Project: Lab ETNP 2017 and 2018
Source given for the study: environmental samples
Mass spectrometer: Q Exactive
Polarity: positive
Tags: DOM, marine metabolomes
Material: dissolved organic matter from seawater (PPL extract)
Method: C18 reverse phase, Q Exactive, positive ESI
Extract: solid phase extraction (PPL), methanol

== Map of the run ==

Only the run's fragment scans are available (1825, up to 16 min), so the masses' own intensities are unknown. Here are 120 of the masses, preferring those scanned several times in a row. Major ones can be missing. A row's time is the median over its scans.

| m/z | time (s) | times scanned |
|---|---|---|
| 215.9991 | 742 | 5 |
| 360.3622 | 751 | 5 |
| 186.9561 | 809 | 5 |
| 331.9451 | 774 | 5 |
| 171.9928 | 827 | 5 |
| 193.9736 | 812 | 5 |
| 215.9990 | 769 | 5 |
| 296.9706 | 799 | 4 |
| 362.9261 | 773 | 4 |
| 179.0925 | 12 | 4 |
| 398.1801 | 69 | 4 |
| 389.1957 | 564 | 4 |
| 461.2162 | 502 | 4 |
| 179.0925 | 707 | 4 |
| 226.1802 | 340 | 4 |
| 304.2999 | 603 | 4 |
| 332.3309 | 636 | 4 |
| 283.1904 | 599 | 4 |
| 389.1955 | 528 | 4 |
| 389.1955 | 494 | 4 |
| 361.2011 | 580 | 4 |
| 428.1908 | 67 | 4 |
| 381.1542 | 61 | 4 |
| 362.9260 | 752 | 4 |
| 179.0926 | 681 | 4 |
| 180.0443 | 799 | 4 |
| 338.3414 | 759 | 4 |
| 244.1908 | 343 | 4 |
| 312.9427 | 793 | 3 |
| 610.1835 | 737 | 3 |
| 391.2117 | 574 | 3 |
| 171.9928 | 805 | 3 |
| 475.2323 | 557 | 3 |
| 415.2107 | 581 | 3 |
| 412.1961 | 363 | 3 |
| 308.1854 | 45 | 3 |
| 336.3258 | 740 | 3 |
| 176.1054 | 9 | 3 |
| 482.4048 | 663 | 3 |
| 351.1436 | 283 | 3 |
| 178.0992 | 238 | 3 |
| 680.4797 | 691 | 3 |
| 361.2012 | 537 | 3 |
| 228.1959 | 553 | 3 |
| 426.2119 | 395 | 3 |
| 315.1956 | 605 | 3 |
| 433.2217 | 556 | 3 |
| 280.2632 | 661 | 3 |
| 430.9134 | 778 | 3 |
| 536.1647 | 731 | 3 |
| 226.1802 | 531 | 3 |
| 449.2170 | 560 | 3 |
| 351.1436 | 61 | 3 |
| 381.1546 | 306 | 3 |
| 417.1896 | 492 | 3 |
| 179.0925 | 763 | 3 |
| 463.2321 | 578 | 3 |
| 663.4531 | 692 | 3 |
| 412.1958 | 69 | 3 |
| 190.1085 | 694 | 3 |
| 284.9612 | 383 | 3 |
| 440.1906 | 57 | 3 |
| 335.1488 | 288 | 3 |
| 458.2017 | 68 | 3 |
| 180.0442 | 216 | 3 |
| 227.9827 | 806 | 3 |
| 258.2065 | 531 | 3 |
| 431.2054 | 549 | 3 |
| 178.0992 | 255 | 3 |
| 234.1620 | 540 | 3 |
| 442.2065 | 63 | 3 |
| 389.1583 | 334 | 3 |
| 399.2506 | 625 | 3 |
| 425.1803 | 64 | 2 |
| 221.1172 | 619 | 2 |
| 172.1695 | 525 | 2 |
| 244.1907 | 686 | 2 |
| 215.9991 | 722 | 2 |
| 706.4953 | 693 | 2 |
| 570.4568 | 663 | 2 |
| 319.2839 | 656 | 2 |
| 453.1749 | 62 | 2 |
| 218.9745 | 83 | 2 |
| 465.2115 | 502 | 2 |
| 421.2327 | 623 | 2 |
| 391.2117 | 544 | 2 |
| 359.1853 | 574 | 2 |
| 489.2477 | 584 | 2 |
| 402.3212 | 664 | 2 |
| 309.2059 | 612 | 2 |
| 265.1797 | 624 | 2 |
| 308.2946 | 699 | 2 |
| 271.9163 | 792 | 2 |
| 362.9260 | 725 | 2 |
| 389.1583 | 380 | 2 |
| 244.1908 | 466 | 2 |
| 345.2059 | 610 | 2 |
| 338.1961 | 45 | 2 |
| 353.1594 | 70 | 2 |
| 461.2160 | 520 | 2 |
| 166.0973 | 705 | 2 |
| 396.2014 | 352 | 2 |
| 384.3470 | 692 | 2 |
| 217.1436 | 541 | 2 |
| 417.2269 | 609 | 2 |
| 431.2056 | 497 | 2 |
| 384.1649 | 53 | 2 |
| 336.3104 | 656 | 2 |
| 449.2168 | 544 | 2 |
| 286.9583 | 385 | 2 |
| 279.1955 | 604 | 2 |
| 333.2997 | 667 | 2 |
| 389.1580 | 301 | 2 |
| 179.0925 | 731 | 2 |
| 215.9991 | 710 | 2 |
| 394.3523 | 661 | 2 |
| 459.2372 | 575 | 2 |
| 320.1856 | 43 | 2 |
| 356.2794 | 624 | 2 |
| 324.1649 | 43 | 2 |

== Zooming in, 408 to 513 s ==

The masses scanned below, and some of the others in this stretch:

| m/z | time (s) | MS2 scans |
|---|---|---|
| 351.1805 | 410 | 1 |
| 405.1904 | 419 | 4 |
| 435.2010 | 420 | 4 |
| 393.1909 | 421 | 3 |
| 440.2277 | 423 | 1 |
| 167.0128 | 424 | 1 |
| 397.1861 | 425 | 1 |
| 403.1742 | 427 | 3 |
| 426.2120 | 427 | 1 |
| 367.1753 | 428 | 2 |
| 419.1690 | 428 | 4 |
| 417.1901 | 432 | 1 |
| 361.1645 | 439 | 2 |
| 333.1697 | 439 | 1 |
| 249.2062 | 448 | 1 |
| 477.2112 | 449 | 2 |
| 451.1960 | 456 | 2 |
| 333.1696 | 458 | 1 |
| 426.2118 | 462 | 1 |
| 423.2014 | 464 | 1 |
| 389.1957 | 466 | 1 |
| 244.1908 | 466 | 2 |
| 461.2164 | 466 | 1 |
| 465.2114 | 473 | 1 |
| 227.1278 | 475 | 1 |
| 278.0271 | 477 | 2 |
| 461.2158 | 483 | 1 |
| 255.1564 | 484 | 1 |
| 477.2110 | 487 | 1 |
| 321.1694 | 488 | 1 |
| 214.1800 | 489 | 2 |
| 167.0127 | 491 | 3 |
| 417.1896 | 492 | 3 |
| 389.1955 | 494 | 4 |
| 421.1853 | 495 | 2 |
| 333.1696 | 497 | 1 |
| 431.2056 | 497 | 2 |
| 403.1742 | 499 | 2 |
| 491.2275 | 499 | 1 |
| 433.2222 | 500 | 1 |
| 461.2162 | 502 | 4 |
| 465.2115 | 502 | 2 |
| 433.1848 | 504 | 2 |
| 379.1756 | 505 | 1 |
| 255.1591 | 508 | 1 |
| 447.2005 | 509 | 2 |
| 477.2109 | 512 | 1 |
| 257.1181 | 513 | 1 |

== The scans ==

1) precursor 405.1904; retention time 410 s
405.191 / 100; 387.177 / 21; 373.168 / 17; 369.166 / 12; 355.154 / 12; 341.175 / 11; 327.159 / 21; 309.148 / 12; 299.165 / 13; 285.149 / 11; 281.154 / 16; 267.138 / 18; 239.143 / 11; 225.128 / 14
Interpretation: Precursor loses CH2O2 + H2O to 341.175, C6H12O6 to 225.128. Likely formula C22H28O7 ([M+H]+, ion C22H29O7+).

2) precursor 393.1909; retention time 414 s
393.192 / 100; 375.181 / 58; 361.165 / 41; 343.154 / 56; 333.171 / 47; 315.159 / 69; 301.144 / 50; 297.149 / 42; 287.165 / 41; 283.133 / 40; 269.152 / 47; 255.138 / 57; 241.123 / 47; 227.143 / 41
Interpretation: Precursor loses H2O to 375.181, CH4O to 361.165, C2H4O2 to 333.171. Likely formula C21H28O7 ([M+H]+, ion C21H29O7+).

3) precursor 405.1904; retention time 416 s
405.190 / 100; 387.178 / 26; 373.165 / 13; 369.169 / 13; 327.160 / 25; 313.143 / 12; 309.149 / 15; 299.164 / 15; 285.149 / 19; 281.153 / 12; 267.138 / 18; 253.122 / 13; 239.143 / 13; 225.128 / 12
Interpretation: Precursor loses CH4O to 373.165, 2 H2O to 369.169, C6H12O6 to 225.128. Likely formula C22H28O7 ([M+H]+, ion C22H29O7+).

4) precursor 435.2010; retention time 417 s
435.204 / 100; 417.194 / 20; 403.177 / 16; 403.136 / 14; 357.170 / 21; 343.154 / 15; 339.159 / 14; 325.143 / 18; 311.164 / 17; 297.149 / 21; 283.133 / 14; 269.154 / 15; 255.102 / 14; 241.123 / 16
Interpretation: Likely formula C23H30O8 ([M+H]+, ion C23H31O8+).

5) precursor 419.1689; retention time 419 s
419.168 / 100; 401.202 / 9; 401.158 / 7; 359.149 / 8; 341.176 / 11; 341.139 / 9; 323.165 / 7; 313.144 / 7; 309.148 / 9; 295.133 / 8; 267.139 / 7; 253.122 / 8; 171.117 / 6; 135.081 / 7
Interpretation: Likely metal adduct ion.

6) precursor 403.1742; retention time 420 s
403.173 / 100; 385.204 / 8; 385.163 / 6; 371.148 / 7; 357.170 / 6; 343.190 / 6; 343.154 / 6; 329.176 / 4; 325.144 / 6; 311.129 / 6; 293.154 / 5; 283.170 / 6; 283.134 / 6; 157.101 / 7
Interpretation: Precursor loses CH4O to 371.148, CH2O2 to 357.170, C2H4O2 to 343.154. Best ion formula, uncertain: C22H27O7+.
Possible structures for C22H26O7 [M+H]+ (probability):
COC(=O)C1=CCCC2C1C(C(=O)OC)CC(C)C21CC(c2ccoc2)OC1=O 0.05
COC(=O)C1=CCCC2C1(C(=O)OC)CCC(C)C21CC(c2ccoc2)OC1=O 0.04
C=C(C)C1CC(=O)C2(C(=O)OC)C(OC)C(=O)C3=C(C)CC4OC(=O)C(C34)C2C1 0.04
none of these 0.87

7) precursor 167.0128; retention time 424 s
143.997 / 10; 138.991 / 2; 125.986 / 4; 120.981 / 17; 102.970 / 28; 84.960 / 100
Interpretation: Likely inorganic or metal-containing ion.

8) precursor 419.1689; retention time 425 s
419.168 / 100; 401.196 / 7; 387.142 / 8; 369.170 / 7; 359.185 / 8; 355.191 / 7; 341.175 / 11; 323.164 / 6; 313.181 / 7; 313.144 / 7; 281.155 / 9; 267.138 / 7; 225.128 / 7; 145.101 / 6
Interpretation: Precursor loses CH4O to 387.142. Likely formula C20H28O8 ([M+Na]+, ion C20H28NaO8+). This ion alone may not settle the call.

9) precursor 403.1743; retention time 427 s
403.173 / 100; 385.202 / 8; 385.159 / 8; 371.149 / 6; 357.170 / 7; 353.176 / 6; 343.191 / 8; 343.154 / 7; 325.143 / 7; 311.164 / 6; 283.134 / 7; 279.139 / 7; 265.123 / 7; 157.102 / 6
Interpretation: Precursor loses CH4O to 371.149, CH2O2 to 357.170, C2H4O2 to 343.154. Composition C22H27O7+; not identified further.
Possible structures for C22H26O7 [M+H]+ (probability):
COC(=O)C1C2C3(CCC(OC(C)=O)C2(C)C(=O)O3)C2CCC3=C(C)C(=O)C12C3 0.04
COC(=O)C1C2C3(C)C=CCC2(OC3=O)C2CCC3(OC(C)=O)CC12CC31CO1 0.04
C=C1CC23CC1CCC2C12OC(=O)C(C)(C4OC4C1OC(C)=O)C2C3C(=O)OC 0.04
none of these 0.88

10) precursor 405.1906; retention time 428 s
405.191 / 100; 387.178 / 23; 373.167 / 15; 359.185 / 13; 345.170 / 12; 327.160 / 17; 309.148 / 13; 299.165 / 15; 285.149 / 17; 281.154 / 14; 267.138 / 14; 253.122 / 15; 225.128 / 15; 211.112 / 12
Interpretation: Precursor loses CH2O2 to 359.185, C2H4O2 to 345.170, C6H12O6 to 225.128. Composition C22H29O7+; not identified further.

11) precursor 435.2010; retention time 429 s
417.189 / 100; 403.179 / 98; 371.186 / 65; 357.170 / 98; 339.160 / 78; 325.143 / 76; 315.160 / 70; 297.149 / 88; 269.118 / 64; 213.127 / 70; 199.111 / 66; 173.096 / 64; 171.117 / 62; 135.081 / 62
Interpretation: Precursor loses CH2O2 + H2O to 371.186. Likely formula C23H30O8 ([M+H]+, ion C23H31O8+).

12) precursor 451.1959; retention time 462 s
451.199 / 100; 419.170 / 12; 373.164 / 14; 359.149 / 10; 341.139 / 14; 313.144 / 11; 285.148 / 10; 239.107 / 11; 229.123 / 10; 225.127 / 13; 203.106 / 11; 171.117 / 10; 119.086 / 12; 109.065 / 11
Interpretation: Precursor loses CH4O to 419.170. Best ion formula, uncertain: C23H31O9+.

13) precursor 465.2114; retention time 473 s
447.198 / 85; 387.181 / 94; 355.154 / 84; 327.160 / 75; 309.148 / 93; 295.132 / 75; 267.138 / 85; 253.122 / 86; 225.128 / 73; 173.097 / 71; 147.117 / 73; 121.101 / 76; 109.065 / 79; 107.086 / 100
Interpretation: Best ion formula, uncertain: C24H33O9+.
Possible structures for C24H32O9 [M+H]+ (probability):
Renillafoulin A, CC(=O)OC1CCC(C)=CC2OC(=O)C(C)C2(O)C(OC(C)=O)C2C(C)(O)C(=O)C=CC12C 0.10
CC=C(C)C(=O)OC1CC(C)=CC(OC(C)=O)C(OC(C)=O)C2(C)OC2C2OC(=O)C(C)C12 0.05
CC(=O)OCC1=CC2OC(=O)C(C)C2(O)C(O)C2C(C)C(=O)C=CC2(C)C(OC(C)=O)CC1 0.04
none of these 0.81

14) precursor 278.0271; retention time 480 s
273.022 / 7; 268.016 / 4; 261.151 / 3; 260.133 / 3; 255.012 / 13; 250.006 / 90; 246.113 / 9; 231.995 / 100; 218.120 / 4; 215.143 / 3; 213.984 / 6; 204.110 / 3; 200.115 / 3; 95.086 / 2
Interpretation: Likely metal adduct ion.

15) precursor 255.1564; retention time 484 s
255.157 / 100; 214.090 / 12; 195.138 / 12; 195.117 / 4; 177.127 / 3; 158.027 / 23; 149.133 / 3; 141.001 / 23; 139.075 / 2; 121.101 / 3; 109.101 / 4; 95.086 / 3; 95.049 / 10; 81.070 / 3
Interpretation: Unassigned.

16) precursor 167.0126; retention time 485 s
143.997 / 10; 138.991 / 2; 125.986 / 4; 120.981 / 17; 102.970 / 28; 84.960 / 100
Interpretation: Likely inorganic or metal-containing ion.

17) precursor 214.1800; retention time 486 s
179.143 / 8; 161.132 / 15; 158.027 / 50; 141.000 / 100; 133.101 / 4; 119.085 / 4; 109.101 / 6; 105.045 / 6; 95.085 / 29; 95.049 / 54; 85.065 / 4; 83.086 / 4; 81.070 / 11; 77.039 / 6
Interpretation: Composition C12H24NO2+; not identified further. Much of the strong signal is not assigned to this ion.

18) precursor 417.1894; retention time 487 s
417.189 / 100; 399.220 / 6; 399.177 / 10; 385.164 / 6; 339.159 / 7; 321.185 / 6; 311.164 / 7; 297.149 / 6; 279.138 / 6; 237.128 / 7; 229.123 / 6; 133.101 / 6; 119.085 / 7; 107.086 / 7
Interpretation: Precursor loses CH4O to 385.164. Best ion formula, uncertain: C23H29O7+. A better scan would help confirm this.

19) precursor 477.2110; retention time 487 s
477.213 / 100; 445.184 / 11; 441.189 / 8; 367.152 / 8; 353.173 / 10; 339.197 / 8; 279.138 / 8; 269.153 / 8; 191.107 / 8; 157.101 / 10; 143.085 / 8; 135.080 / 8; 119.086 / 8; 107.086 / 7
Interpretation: Precursor loses CH4O to 445.184, 2 H2O to 441.189. Best ion formula, uncertain: C25H33O9+.

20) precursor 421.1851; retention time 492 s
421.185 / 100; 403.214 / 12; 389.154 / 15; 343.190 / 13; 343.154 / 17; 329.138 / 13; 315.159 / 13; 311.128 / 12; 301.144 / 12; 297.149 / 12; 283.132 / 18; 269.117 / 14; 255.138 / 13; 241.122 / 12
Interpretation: Precursor loses C6H12O6 to 241.122. Likely formula C22H28O8 ([M+H]+, ion C22H29O8+).

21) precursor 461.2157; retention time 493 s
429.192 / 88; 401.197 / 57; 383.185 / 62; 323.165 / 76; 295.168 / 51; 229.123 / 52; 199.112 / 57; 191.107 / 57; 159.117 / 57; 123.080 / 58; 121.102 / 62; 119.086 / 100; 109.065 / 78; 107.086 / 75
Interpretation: Best ion formula, uncertain: C25H33O8+. A better scan would help confirm this.

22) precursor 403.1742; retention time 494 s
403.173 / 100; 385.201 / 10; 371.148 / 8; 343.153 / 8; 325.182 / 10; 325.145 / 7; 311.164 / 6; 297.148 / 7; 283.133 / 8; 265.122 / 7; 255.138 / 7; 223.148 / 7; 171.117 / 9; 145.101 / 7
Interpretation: Precursor loses CH4O to 371.148, C2H4O2 to 343.153. Best ion formula, uncertain: C22H27O7+.
Possible structures for C22H26O7 [M+H]+ (probability):
C=C1CC23CC1CCC2C12OC(=O)C(C)(C4OC4C1OC(C)=O)C2C3C(=O)OC 0.09
COC(=O)C1C2C3(CCC(OC(C)=O)C2(C)C(=O)O3)C2CCC3=C(C)C(=O)C12C3 0.06
C=C1CC23CC1CCC2C12CCC(OC(C)=O)C(C)(C(=O)OC1=O)C2C3C(=O)O 0.04
none of these 0.81

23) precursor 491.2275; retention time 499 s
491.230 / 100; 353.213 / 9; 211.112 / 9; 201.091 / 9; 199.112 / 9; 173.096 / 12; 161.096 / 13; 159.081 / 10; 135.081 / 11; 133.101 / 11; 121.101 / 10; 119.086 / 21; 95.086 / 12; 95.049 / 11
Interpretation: Best ion formula, uncertain: C26H35O9+.

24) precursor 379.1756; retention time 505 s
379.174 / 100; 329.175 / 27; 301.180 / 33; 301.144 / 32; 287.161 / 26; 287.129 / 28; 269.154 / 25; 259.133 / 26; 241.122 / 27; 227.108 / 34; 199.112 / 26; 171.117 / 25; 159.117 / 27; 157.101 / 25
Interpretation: Precursor loses C6H12O6 to 199.112. Likely formula C20H26O7 ([M+H]+, ion C20H27O7+).

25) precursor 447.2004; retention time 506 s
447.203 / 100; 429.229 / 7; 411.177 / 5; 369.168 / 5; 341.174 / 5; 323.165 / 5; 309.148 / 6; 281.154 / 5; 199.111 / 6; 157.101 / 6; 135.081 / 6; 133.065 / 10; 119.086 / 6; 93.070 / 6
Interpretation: Best ion formula, uncertain: C24H31O8+.

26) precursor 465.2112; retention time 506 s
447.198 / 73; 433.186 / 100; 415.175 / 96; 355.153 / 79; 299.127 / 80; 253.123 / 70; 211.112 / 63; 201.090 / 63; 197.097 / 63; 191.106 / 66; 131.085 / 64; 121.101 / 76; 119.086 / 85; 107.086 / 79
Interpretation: Best ion formula, uncertain: C24H33O9+.
Possible structures for C24H32O9 [M+H]+ (probability):
Renillafoulin A, CC(=O)OC1CCC(C)=CC2OC(=O)C(C)C2(O)C(OC(C)=O)C2C(C)(O)C(=O)C=CC12C 0.13
none of these 0.87

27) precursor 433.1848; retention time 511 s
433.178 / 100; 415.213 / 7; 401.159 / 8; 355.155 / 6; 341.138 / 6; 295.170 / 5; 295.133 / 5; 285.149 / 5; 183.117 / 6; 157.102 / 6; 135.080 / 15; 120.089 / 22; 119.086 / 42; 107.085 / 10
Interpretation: Precursor loses CH4O to 401.159. By mass alone: 135.080 C9H11O+, 119.086 C9H11+, 107.085 C8H11+.

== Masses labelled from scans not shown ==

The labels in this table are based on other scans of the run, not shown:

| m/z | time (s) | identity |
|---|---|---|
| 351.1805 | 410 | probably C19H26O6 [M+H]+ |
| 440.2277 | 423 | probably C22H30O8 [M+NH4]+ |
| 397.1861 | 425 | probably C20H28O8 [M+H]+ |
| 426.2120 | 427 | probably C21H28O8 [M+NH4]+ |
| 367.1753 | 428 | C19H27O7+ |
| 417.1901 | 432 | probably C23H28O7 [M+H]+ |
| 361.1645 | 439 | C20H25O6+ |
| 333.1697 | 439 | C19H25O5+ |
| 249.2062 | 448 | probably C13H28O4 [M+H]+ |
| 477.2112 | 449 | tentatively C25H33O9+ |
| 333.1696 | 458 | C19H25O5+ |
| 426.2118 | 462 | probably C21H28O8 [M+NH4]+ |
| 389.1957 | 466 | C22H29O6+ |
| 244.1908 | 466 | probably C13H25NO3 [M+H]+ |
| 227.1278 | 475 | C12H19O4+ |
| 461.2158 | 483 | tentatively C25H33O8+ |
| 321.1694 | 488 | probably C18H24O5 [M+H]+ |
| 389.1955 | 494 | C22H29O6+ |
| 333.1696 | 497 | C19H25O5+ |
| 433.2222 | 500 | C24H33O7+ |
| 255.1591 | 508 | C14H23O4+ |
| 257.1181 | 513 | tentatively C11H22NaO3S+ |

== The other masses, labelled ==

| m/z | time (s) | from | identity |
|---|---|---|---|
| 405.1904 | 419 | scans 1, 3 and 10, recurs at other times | probably C22H28O7 [M+H]+ (perhaps background, or a peak's tail) |
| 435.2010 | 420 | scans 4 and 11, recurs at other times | probably C23H30O8 [M+H]+ (perhaps background, or a peak's tail) |
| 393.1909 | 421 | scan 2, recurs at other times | probably C21H28O7 [M+H]+ (perhaps background, or a peak's tail) |
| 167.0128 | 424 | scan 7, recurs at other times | probably an inorganic or metal-containing ion (perhaps background, or a peak's tail) |
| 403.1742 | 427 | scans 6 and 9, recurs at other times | tentatively C22H27O7+ (perhaps background, or a peak's tail) |
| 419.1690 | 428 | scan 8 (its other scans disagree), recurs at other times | probably C20H28O8 [M+Na]+ (perhaps background, or a peak's tail) |
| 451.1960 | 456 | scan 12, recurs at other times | tentatively C23H31O9+ (perhaps background, or a peak's tail) |
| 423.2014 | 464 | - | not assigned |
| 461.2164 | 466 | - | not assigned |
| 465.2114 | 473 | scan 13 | tentatively C24H33O9+ |
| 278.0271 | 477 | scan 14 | probably a metal adduct ion |
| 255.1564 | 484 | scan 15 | not assigned |
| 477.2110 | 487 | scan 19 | tentatively C25H33O9+ |
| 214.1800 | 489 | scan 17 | probably C12H24NO2+ (the spectrum may be mixed) |
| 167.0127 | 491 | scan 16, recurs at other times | probably an inorganic or metal-containing ion (perhaps background, or a peak's tail) |
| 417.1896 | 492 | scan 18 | tentatively C23H29O7+ |
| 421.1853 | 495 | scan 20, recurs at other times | probably C22H28O8 [M+H]+ (perhaps background, or a peak's tail) |
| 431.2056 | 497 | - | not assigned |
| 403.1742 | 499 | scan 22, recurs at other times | tentatively C22H27O7+ (perhaps background, or a peak's tail) |
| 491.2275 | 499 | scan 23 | tentatively C26H35O9+ |
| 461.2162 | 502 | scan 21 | tentatively C25H33O8+ |
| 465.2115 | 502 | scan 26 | tentatively C24H33O9+ |
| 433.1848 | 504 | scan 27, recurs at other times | not assigned (perhaps background, or a peak's tail) |
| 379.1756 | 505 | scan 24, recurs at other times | probably C20H26O7 [M+H]+ (perhaps background, or a peak's tail) |
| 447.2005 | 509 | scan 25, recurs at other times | tentatively C24H31O8+ (perhaps background, or a peak's tail) |
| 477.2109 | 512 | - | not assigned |